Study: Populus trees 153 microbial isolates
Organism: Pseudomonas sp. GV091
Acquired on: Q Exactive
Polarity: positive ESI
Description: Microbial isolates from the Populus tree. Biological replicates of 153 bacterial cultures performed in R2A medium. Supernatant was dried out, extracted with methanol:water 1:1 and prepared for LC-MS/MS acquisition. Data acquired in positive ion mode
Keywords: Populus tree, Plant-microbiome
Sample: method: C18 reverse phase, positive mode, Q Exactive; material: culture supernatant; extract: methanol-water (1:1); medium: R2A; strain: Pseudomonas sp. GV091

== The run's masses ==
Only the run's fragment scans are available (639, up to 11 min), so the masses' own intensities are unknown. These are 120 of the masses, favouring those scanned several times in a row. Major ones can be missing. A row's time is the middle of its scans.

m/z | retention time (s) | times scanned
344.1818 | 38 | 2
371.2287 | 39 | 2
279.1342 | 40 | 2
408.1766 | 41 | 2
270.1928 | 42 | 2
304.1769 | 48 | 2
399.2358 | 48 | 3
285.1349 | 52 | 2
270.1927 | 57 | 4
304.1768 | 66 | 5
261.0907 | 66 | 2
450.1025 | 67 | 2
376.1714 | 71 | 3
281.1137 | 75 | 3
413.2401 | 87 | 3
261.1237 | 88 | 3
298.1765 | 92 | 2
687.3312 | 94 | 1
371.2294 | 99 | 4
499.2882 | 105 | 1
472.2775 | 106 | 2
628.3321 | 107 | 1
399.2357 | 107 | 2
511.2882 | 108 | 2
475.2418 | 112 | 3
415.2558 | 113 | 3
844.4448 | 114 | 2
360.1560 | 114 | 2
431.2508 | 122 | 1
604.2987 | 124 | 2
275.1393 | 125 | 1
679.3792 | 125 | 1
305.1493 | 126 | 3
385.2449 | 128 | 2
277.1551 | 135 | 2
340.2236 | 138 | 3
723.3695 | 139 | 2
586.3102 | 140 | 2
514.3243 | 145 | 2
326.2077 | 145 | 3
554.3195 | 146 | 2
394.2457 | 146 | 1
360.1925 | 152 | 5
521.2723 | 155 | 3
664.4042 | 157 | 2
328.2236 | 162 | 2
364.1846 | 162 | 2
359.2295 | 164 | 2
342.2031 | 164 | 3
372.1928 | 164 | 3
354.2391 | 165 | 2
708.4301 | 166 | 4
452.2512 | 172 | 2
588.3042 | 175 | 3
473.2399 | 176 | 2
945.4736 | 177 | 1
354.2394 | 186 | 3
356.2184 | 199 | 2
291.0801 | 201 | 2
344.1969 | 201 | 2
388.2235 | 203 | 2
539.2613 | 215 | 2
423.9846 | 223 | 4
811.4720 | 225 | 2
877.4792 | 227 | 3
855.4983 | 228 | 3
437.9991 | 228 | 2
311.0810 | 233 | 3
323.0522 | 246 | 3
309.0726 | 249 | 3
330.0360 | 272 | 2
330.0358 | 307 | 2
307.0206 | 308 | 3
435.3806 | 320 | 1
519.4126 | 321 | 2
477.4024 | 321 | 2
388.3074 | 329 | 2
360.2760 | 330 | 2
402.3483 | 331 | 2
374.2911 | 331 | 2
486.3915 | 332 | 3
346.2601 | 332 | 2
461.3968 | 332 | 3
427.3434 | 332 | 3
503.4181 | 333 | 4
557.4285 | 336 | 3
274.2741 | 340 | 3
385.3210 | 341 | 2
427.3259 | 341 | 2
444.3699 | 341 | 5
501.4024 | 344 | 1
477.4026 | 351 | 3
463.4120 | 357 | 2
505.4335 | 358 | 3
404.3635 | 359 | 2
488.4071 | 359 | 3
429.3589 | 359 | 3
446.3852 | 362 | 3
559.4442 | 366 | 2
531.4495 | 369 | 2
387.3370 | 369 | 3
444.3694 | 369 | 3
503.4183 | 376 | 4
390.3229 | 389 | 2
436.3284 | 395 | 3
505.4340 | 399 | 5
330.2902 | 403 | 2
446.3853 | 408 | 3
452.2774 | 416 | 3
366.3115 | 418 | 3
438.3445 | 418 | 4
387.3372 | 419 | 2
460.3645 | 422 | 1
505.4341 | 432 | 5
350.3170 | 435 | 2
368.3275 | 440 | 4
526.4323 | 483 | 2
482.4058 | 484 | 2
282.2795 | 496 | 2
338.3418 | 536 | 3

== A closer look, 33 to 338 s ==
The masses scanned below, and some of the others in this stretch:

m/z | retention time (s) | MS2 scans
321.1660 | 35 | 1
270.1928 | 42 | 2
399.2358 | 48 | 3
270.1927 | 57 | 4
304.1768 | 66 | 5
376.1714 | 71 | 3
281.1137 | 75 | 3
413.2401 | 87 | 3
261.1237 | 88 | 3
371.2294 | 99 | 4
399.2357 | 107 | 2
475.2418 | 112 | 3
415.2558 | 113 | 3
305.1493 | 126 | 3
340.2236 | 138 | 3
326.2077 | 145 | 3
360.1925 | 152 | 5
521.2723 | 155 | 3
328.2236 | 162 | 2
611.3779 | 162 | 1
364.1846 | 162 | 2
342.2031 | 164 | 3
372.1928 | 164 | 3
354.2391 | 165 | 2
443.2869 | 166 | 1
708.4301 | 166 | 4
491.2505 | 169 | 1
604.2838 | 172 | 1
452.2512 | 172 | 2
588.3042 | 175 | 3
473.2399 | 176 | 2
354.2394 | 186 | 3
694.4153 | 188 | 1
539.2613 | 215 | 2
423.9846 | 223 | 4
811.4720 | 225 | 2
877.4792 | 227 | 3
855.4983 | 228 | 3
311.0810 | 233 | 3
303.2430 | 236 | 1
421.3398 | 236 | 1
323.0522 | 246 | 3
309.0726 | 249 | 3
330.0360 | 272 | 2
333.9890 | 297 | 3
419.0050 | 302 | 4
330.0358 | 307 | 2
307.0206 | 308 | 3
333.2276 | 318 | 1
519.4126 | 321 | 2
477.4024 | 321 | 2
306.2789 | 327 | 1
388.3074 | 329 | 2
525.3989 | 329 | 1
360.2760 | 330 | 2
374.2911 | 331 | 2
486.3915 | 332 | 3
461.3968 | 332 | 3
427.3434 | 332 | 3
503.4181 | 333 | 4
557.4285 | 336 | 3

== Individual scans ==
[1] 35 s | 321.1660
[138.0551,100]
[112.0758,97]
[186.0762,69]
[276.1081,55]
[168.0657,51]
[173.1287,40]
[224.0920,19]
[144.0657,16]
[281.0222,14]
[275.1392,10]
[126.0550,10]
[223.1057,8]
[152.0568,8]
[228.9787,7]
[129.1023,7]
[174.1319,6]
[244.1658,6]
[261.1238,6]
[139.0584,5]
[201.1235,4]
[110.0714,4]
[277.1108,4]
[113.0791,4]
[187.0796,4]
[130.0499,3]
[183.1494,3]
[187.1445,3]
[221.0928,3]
Losses from the precursor: C2H7N to 276.1081. By mass alone: 173.1287 C8H17N2O2+, 144.0657 C6H10NO3+, 129.1023 C6H13N2O+, 126.0550 C6H8NO2+, 112.0758 C6H10NO+.

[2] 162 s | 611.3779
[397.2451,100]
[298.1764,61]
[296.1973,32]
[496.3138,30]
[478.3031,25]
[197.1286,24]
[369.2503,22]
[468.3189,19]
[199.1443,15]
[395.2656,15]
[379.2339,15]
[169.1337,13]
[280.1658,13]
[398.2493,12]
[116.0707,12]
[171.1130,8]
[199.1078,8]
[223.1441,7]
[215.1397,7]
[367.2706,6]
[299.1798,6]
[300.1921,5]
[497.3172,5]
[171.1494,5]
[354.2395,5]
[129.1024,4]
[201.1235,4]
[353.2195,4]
Ion C29H51N6O8+, likely [M+H]+ of C29H50N6O8; structure open. Estimated probability 0.95. Likely class: Polypeptides.
Candidates for C29H50N6O8 [M+H]+, with the chance of each:
  CC(C)C(NC(=O)C(NC(=O)C1CCCN1C(=O)C(N)C(C)O)C(C)C)C(=O)NC(C(=O)N1CCCC1C(=O)O)C(C)C (in silico): 0.19
  none of these: 0.81
Peaks:
  116.0707: C5H10NO2+
  129.1024: C6H13N2O+
  169.1337: C9H17N2O+
  171.1130: C8H15N2O2+
  171.1494: C9H19N2O+
  197.1286: C10H17N2O2+
  199.1078: C9H15N2O3+
  199.1443: C10H19N2O2+
  201.1235: C9H17N2O3+
  215.1397: C10H19N2O3+
  223.1441: C12H19N2O2+
  280.1658: C14H22N3O3+
  296.1973: C15H26N3O3+
  298.1764: C14H24N3O4+
  300.1921: C14H26N3O4+
  353.2195: C17H29N4O4+
  354.2395: C18H32N3O4+
  369.2503: C18H33N4O4+
  397.2451: C19H33N4O5+
  468.3189: C23H42N5O5+ (loss of C6H9NO3)
  478.3031: C24H40N5O5+ (loss of C5H11NO3)
  496.3138: C24H42N5O6+ (loss of C5H9NO2)

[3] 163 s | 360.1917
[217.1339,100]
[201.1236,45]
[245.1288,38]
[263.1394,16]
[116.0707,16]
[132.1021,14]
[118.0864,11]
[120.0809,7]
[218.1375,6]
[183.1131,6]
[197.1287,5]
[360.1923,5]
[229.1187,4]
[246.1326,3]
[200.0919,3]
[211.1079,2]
Ion C19H26N3O4+, likely [M+H]+ of C19H25N3O4; structure open. Estimated probability 0.96. Likely class: Polypeptides.
Candidates for C19H25N3O4 [M+H]+, with the chance of each:
  Pro-Phe-Pro, O=C(NC(Cc1ccccc1)C(=O)N1CCCC1C(=O)O)C1CCCN1: 0.46
  Phe-Pro-Pro, NC(Cc1ccccc1)C(=O)N1CCCC1C(=O)N1CCCC1C(=O)O: 0.19
  none of these: 0.35
Peaks:
  116.0707: C5H10NO2+
  118.0864: C5H12NO2+
  120.0809: C8H10N+
  132.1021: C6H14NO2+
  183.1131: C9H15N2O2+ (loss of C10H11NO2)
  197.1287: C10H17N2O2+ (loss of C9H9NO2)
  201.1236: C9H17N2O3+ (loss of C10H9NO)
  217.1339: C13H17N2O+ (loss of C6H9NO3)
  229.1187: C10H17N2O4+ (loss of C9H9N)
  245.1288: C14H17N2O2+ (loss of C5H9NO2)
  263.1394: C14H19N2O3+ (loss of C5H7NO)
  360.1923: C19H26N3O4+ (precursor)

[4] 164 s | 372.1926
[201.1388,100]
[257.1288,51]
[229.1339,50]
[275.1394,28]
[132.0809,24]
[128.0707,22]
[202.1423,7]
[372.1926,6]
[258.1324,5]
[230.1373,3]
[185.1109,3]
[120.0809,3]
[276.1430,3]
Ion C20H26N3O4+, likely [M+H]+ of C20H25N3O4; structure open. Estimated probability 0.98. Likely class: Carboxylic acids and derivatives.
Peaks:
  128.0707: C6H10NO2+
  132.0809: C9H10N+
  201.1388: C13H17N2+ (loss of C7H9NO4)
  229.1339: C14H17N2O+ (loss of C6H9NO3)
  257.1288: C15H17N2O2+ (loss of C5H9NO2)
  275.1394: C15H19N2O3+ (loss of C5H7NO)
  372.1926: C20H26N3O4+ (precursor)

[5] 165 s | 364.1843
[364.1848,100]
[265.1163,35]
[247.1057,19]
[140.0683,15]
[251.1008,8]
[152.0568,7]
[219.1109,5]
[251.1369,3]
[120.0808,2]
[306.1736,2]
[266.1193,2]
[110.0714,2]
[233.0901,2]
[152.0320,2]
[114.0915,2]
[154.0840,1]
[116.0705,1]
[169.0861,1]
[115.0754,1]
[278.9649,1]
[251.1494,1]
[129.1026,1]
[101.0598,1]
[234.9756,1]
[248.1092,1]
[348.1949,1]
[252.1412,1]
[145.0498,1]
Ion C16H27N3NaO5+, likely [M+Na]+ of C16H27N3O5; structure open. Estimated probability 0.96.
Peaks:
  110.0714: C5H8N3+
  114.0915: C6H12NO+
  120.0808: C8H10N+
  140.0683: C5H11NNaO2+
  152.0320: C5H7NNaO3+
  219.1109: C10H16N2NaO2+ (loss of C6H11NO3)
  233.0901: C10H14N2NaO3+ (loss of C6H13NO2)
  247.1057: C11H16N2NaO3+ (loss of C5H11NO2)
  251.1008: C10H16N2NaO4+ (loss of C6H11NO)
  251.1369: C11H20N2NaO3+ (loss of C5H7NO2)
  265.1163: C11H18N2NaO4+ (loss of C5H9NO)
  364.1848: C16H27N3NaO5+ (precursor)

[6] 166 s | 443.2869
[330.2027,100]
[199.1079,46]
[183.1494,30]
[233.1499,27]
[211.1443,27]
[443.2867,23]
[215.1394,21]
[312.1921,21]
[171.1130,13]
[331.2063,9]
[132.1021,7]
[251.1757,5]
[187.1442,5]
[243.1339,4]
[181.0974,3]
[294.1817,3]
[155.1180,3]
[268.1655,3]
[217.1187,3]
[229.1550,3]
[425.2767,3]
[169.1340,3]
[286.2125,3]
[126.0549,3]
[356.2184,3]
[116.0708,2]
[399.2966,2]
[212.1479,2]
Ion C21H39N4O6+, likely [M+H]+ of C21H38N4O6; structure open. Estimated probability 1.00. Likely class: Polypeptides.
Peaks:
  132.1021: C6H14NO2+
  171.1130: C8H15N2O2+
  183.1494: C10H19N2O+
  187.1442: C9H19N2O2+
  199.1079: C9H15N2O3+
  211.1443: C11H19N2O2+
  215.1394: C10H19N2O3+
  233.1499: C10H21N2O4+
  251.1757: C14H23N2O2+ (loss of C7H16N2O4)
  312.1921: C15H26N3O4+ (loss of C6H13NO2)
  330.2027: C15H28N3O5+ (loss of C6H11NO)
  443.2867: C21H39N4O6+ (precursor)

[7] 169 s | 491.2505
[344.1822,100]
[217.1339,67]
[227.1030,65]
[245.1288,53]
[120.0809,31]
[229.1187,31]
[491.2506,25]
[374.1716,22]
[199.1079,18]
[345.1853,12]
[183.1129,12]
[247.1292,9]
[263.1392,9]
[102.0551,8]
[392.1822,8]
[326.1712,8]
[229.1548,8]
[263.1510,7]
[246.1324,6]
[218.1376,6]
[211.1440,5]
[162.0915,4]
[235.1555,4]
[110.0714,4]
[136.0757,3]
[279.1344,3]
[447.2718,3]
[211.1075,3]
Ion C24H35N4O7+, likely [M+H]+ of C24H34N4O7; structure open. Estimated probability 0.98. Likely class: Polypeptides.
Candidates for C24H34N4O7 [M+H]+, with the chance of each:
  CC(C)C(NC(=O)C(CCC(=O)O)NC(=O)C1CCCN1C(=O)C(N)Cc1ccccc1)C(=O)O (in silico): 0.23
  none of these: 0.77
Peaks:
  102.0551: C4H8NO2+
  120.0809: C8H10N+
  162.0915: C10H12NO+
  183.1129: C9H15N2O2+
  199.1079: C9H15N2O3+
  211.1440: C11H19N2O2+
  217.1339: C13H17N2O+
  227.1030: C10H15N2O4+
  229.1187: C10H17N2O4+
  229.1548: C11H21N2O3+
  245.1288: C14H17N2O2+
  247.1292: C10H19N2O5+
  263.1392: C14H19N2O3+
  263.1510: C13H19N4O2+
  326.1712: C15H24N3O5+ (loss of C9H11NO2)
  344.1822: C15H26N3O6+ (loss of C9H9NO)
  374.1716: C19H24N3O5+ (loss of C5H11NO2)
  392.1822: C19H26N3O6+ (loss of C5H9NO)
  491.2506: C24H35N4O7+ (precursor)

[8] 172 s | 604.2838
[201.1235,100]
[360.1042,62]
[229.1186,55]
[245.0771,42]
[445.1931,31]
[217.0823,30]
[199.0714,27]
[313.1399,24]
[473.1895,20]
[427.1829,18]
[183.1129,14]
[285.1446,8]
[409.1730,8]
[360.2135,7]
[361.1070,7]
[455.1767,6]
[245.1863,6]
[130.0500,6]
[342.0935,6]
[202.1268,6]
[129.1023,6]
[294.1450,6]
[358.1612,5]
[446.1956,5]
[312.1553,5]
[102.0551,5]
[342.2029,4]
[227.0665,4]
Ion C25H42N5O12+, likely [M+H]+ of C25H41N5O12; structure open. Estimated probability 1.00. Likely class: Polypeptides.
Peaks:
  102.0551: C4H8NO2+
  129.1023: C6H13N2O+
  130.0500: C5H8NO3+
  183.1129: C9H15N2O2+
  199.0714: C8H11N2O4+
  201.1235: C9H17N2O3+
  217.0823: C8H13N2O5+
  227.0665: C9H11N2O5+
  229.1186: C10H17N2O4+
  245.0771: C9H13N2O6+
  245.1863: C12H25N2O3+
  285.1446: C13H21N2O5+
  294.1450: C14H20N3O4+
  312.1553: C14H22N3O5+
  313.1399: C14H21N2O6+
  342.0935: C13H16N3O8+
  342.2029: C16H28N3O5+
  358.1612: C15H24N3O7+
  360.1042: C13H18N3O9+
  360.2135: C16H30N3O6+
  409.1730: C18H25N4O7+ (loss of C7H17NO5)
  445.1931: C18H29N4O9+ (loss of C7H13NO3)
  455.1767: C19H27N4O9+ (loss of C6H15NO3)

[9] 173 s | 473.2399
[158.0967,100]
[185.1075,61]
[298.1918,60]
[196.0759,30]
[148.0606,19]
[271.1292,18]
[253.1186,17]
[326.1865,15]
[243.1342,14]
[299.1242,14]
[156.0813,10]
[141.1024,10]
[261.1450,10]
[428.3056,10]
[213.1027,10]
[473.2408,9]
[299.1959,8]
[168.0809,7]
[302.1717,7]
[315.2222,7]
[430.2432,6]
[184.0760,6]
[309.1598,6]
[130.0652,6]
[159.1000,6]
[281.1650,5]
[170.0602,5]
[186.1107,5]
Ion C24H33N4O6+, likely [M+H]+ of C24H32N4O6; structure open. Estimated probability 0.98.
Peaks:
  130.0652: C9H8N+
  141.1024: C7H13N2O+
  148.0606: C5H10NO4+
  156.0813: C11H10N+
  158.0967: C11H12N+
  168.0809: C12H10N+
  170.0602: C11H8NO+
  184.0760: C12H10NO+
  185.1075: C12H13N2+
  196.0759: C13H10NO+
  213.1027: C13H13N2O+
  243.1342: C11H19N2O4+
  253.1186: C12H17N2O4+
  261.1450: C11H21N2O5+
  271.1292: C12H19N2O5+
  281.1650: C18H21N2O+ (loss of C6H12N2O5)
  298.1918: C18H24N3O+ (loss of C6H9NO5)
  299.1242: C13H19N2O6+ (loss of C11H14N2)
  302.1717: C13H24N3O5+ (loss of C11H9NO)
  309.1598: C19H21N2O2+ (loss of C5H12N2O4)
  326.1865: C19H24N3O2+ (loss of C5H9NO4)
  473.2408: C24H33N4O6+ (precursor)

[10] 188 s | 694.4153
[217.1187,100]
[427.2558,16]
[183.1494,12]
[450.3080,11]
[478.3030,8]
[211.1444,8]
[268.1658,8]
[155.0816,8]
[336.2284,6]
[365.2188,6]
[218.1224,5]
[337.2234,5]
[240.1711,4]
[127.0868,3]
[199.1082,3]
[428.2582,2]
Tentative composition C33H56N7O9+. Estimated probability 0.63.
Peaks:
  155.0816: C7H11N2O2+
  183.1494: C10H19N2O+
  211.1444: C11H19N2O2+
  217.1187: C9H17N2O4+
  268.1658: C13H22N3O3+
  336.2284: C18H30N3O3+
  427.2558: C20H35N4O6+

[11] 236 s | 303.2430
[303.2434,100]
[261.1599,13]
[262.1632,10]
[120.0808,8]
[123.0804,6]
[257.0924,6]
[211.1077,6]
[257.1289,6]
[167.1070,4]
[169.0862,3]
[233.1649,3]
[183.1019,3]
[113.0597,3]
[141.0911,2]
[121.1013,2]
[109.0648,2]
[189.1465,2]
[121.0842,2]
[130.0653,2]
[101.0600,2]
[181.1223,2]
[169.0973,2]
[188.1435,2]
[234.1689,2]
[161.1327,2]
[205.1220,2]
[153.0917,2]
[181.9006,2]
By mass alone: 161.1327 C12H17+, 130.0653 C9H8N+, 123.0804 C8H11O+, 121.1013 C9H13+, 120.0808 C8H10N+, 109.0648 C7H9O+, 101.0600 C5H9O2+. Commonly read as 130.0653 (indole methylene), 120.0808 (phenylalanine immonium), though other structures fit.

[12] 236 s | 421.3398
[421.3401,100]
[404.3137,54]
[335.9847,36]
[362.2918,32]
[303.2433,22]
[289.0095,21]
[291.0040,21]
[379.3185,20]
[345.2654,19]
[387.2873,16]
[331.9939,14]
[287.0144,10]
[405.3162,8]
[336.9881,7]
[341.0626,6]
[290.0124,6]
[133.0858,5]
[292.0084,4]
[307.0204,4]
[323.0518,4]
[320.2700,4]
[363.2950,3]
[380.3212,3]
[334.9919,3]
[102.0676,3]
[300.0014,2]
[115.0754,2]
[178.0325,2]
Losses from the precursor: NH3 to 404.3137. By mass alone: 133.0858 C6H13O3+.

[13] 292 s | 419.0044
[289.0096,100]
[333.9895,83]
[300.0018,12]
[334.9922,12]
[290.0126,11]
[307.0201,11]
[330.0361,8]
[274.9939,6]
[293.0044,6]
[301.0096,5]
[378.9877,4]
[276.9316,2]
Likely iron adduct ion: FeC17H15O9+. Estimated probability 0.53.

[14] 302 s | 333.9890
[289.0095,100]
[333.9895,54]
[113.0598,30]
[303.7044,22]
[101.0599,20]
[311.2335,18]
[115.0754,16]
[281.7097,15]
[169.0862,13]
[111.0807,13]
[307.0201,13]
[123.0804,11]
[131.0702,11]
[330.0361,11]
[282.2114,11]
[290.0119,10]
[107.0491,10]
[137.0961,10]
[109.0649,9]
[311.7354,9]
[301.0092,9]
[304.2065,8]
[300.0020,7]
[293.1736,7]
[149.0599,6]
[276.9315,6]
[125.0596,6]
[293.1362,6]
By mass alone: 131.0702 C6H11O3+, 125.0596 C7H9O2+, 123.0804 C8H11O+, 115.0754 C6H11O2+, 113.0598 C6H9O2+, 111.0807 C7H11O+, 109.0649 C7H9O+, 107.0491 C7H7O+, 101.0599 C5H9O2+.

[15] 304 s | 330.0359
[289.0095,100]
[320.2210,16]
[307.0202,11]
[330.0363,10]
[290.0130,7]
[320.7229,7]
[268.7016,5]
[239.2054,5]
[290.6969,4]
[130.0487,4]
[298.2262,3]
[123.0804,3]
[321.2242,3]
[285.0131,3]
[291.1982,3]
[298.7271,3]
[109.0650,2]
Candidate ion formulas, none certain: C17H13ClNO2S+ 0.24.

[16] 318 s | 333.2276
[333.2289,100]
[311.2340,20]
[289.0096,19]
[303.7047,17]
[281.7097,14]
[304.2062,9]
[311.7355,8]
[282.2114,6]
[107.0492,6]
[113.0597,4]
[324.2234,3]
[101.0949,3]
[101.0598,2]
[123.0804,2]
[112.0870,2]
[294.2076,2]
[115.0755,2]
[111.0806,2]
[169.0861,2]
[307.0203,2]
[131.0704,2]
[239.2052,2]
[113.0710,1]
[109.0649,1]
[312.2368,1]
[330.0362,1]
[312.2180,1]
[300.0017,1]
By mass alone: 131.0704 C6H11O3+, 123.0804 C8H11O+, 115.0755 C6H11O2+, 113.0710 C5H9N2O+, 113.0597 C6H9O2+, 112.0870 C5H10N3+, 111.0806 C7H11O+, 109.0649 C7H9O+, 107.0492 C7H7O+, 101.0598 C5H9O2+.

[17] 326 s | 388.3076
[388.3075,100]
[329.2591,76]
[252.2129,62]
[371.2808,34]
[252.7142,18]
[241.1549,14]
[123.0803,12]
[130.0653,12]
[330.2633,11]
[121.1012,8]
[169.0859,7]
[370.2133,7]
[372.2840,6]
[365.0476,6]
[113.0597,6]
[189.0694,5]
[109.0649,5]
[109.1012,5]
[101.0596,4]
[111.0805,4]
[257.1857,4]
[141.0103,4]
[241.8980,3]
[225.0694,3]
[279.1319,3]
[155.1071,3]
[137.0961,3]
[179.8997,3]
Losses from the precursor: NH3 to 371.2808. By mass alone: 130.0653 C9H8N+, 123.0803 C8H11O+, 121.1012 C9H13+, 113.0597 C6H9O2+, 111.0805 C7H11O+, 109.1012 C8H13+, 109.0649 C7H9O+, 101.0596 C5H9O2+. Commonly read as 130.0653 (indole methylene), though other structures fit.

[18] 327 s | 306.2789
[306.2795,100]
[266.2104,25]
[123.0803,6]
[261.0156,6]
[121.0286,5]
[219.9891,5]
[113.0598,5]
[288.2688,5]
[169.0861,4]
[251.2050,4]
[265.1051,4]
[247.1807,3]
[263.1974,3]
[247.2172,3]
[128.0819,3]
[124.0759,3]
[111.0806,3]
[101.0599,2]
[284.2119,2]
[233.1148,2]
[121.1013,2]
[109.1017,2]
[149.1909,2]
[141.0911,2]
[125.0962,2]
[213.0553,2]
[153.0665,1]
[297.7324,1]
Losses from the precursor: H2O to 288.2688. By mass alone: 125.0962 C8H13O+, 124.0759 C7H10NO+, 123.0803 C8H11O+, 121.1013 C9H13+, 111.0806 C7H11O+, 109.1017 C8H13+, 101.0599 C5H9O2+.

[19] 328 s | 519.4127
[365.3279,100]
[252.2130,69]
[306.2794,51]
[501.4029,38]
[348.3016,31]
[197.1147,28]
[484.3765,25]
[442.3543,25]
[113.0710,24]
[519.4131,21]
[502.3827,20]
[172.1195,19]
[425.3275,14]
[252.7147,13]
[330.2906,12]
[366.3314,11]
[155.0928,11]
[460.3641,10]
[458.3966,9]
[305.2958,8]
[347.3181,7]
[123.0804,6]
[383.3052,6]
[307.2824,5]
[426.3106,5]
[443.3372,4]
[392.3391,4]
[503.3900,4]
Losses from the precursor: H2O to 501.4029, H2O + NH3 to 484.3765. By mass alone: 172.1195 C6H14N5O+, 155.0928 C6H11N4O+, 123.0804 C8H11O+, 113.0710 C5H9N2O+.

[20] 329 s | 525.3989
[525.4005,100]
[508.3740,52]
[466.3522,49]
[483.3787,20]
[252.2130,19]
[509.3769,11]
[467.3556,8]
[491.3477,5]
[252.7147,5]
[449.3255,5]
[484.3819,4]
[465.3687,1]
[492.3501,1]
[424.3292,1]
Losses from the precursor: NH3 to 508.3740. Candidate ion formulas, none certain: C26H54N4NaO5+ 0.14.

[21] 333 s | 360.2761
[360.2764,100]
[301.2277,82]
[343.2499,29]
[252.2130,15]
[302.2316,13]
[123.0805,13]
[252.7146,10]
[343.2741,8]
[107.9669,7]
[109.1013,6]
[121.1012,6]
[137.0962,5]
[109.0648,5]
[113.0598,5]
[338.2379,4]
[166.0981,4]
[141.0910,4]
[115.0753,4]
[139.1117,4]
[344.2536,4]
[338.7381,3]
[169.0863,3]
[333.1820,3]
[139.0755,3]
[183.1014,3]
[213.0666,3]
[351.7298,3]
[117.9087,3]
Losses from the precursor: NH3 to 343.2499. By mass alone: 137.0962 C9H13O+, 123.0805 C8H11O+, 121.1012 C9H13+, 113.0598 C6H9O2+, 109.1013 C8H13+, 109.0648 C7H9O+.

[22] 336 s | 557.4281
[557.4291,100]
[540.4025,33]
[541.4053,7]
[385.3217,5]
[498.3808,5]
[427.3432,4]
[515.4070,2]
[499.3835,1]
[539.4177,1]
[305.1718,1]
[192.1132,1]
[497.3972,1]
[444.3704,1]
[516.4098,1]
Losses from the precursor: NH3 to 540.4025. Candidate ion formulas, none certain: C29H57N4O6+ 0.59. Under C29H57N4O6+: fragment formulas: 540.4025 C29H54N3O6+, 515.4070 C28H55N2O6+, 498.3808 C28H52NO6+.

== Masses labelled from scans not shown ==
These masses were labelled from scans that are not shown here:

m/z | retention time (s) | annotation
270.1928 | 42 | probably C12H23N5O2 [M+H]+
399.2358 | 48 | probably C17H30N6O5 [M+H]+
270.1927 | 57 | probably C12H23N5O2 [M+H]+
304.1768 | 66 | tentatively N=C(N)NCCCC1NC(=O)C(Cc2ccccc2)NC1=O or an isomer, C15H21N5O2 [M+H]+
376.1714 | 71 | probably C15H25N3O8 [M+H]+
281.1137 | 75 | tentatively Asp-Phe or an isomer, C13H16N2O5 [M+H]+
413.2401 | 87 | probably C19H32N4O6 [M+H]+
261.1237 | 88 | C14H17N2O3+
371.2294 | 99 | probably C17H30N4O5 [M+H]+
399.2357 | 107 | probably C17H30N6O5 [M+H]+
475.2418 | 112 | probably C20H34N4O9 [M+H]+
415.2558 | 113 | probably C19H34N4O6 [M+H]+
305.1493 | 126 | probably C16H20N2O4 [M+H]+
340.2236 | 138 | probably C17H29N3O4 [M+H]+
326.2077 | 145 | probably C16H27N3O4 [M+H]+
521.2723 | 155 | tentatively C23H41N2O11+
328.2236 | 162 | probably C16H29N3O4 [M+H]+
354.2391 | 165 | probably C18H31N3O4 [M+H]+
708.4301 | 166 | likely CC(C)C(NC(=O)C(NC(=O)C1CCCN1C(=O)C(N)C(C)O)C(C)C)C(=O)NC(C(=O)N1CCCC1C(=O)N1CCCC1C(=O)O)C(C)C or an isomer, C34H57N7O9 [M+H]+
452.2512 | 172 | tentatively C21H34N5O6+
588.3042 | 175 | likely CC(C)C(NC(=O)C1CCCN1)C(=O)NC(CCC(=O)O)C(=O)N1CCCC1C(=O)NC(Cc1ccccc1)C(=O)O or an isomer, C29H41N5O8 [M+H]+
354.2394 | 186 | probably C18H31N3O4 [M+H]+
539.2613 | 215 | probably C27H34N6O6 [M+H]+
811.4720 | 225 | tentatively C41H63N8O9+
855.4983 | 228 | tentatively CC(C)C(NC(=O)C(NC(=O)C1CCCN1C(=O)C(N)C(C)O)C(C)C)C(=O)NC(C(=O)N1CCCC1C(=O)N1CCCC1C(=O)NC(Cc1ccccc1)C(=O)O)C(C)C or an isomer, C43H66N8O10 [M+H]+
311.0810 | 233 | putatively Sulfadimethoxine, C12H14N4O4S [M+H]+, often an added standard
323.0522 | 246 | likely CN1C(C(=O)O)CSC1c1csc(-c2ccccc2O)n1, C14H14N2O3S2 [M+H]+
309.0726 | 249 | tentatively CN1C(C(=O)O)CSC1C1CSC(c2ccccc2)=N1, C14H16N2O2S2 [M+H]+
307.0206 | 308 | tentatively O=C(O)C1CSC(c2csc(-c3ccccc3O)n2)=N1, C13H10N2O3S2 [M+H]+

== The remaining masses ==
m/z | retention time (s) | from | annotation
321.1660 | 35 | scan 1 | not assigned
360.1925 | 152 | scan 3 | probably C19H25N3O4 [M+H]+
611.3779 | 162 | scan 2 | probably C29H50N6O8 [M+H]+
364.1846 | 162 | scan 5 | probably C16H27N3O5 [M+Na]+
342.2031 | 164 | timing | probably [M+H]+ of the molecule that gives 364.1846 (C16H27N3O5)
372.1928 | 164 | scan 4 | probably C20H25N3O4 [M+H]+
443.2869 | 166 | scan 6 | probably C21H38N4O6 [M+H]+
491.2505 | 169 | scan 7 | probably C24H34N4O7 [M+H]+
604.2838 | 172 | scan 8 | probably C25H41N5O12 [M+H]+
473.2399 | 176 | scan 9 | probably C24H32N4O6 [M+H]+
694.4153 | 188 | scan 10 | tentatively C33H56N7O9+
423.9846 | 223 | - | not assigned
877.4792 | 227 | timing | probably [M+Na]+ of the molecule that gives 855.4983 (C43H66N8O10)
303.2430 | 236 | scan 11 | not assigned
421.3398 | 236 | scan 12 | not assigned
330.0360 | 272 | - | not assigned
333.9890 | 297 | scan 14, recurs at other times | not assigned (perhaps background, or a peak's tail)
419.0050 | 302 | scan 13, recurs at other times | probably an iron adduct ion (perhaps background, or a peak's tail)
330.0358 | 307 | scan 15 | not assigned
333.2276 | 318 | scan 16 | not assigned
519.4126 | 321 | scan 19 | not assigned
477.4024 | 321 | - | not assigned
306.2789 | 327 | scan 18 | not assigned
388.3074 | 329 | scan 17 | not assigned
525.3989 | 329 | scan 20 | not assigned
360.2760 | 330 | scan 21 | not assigned
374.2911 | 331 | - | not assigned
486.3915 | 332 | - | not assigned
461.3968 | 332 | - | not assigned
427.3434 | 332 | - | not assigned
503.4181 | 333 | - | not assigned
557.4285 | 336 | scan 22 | not assigned

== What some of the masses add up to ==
- At 162 s, 2 masses probably come from one molecule, C16H27N3O5: 364.1846 [M+Na]+ and 342.2031 [M+H]+.
- At 228 s, 2 masses probably come from one molecule, tentatively CC(C)C(NC(=O)C(NC(=O)C1CCCN1C(=O)C(N)C(C)O)C(C)C)C(=O)NC(C(=O)N1CCCC1C(=O)N1CCCC1C(=O)NC(Cc1ccccc1)C(=O)O)C(C)C or an isomer (C43H66N8O10): 855.4983 [M+H]+ and 877.4792 [M+Na]+.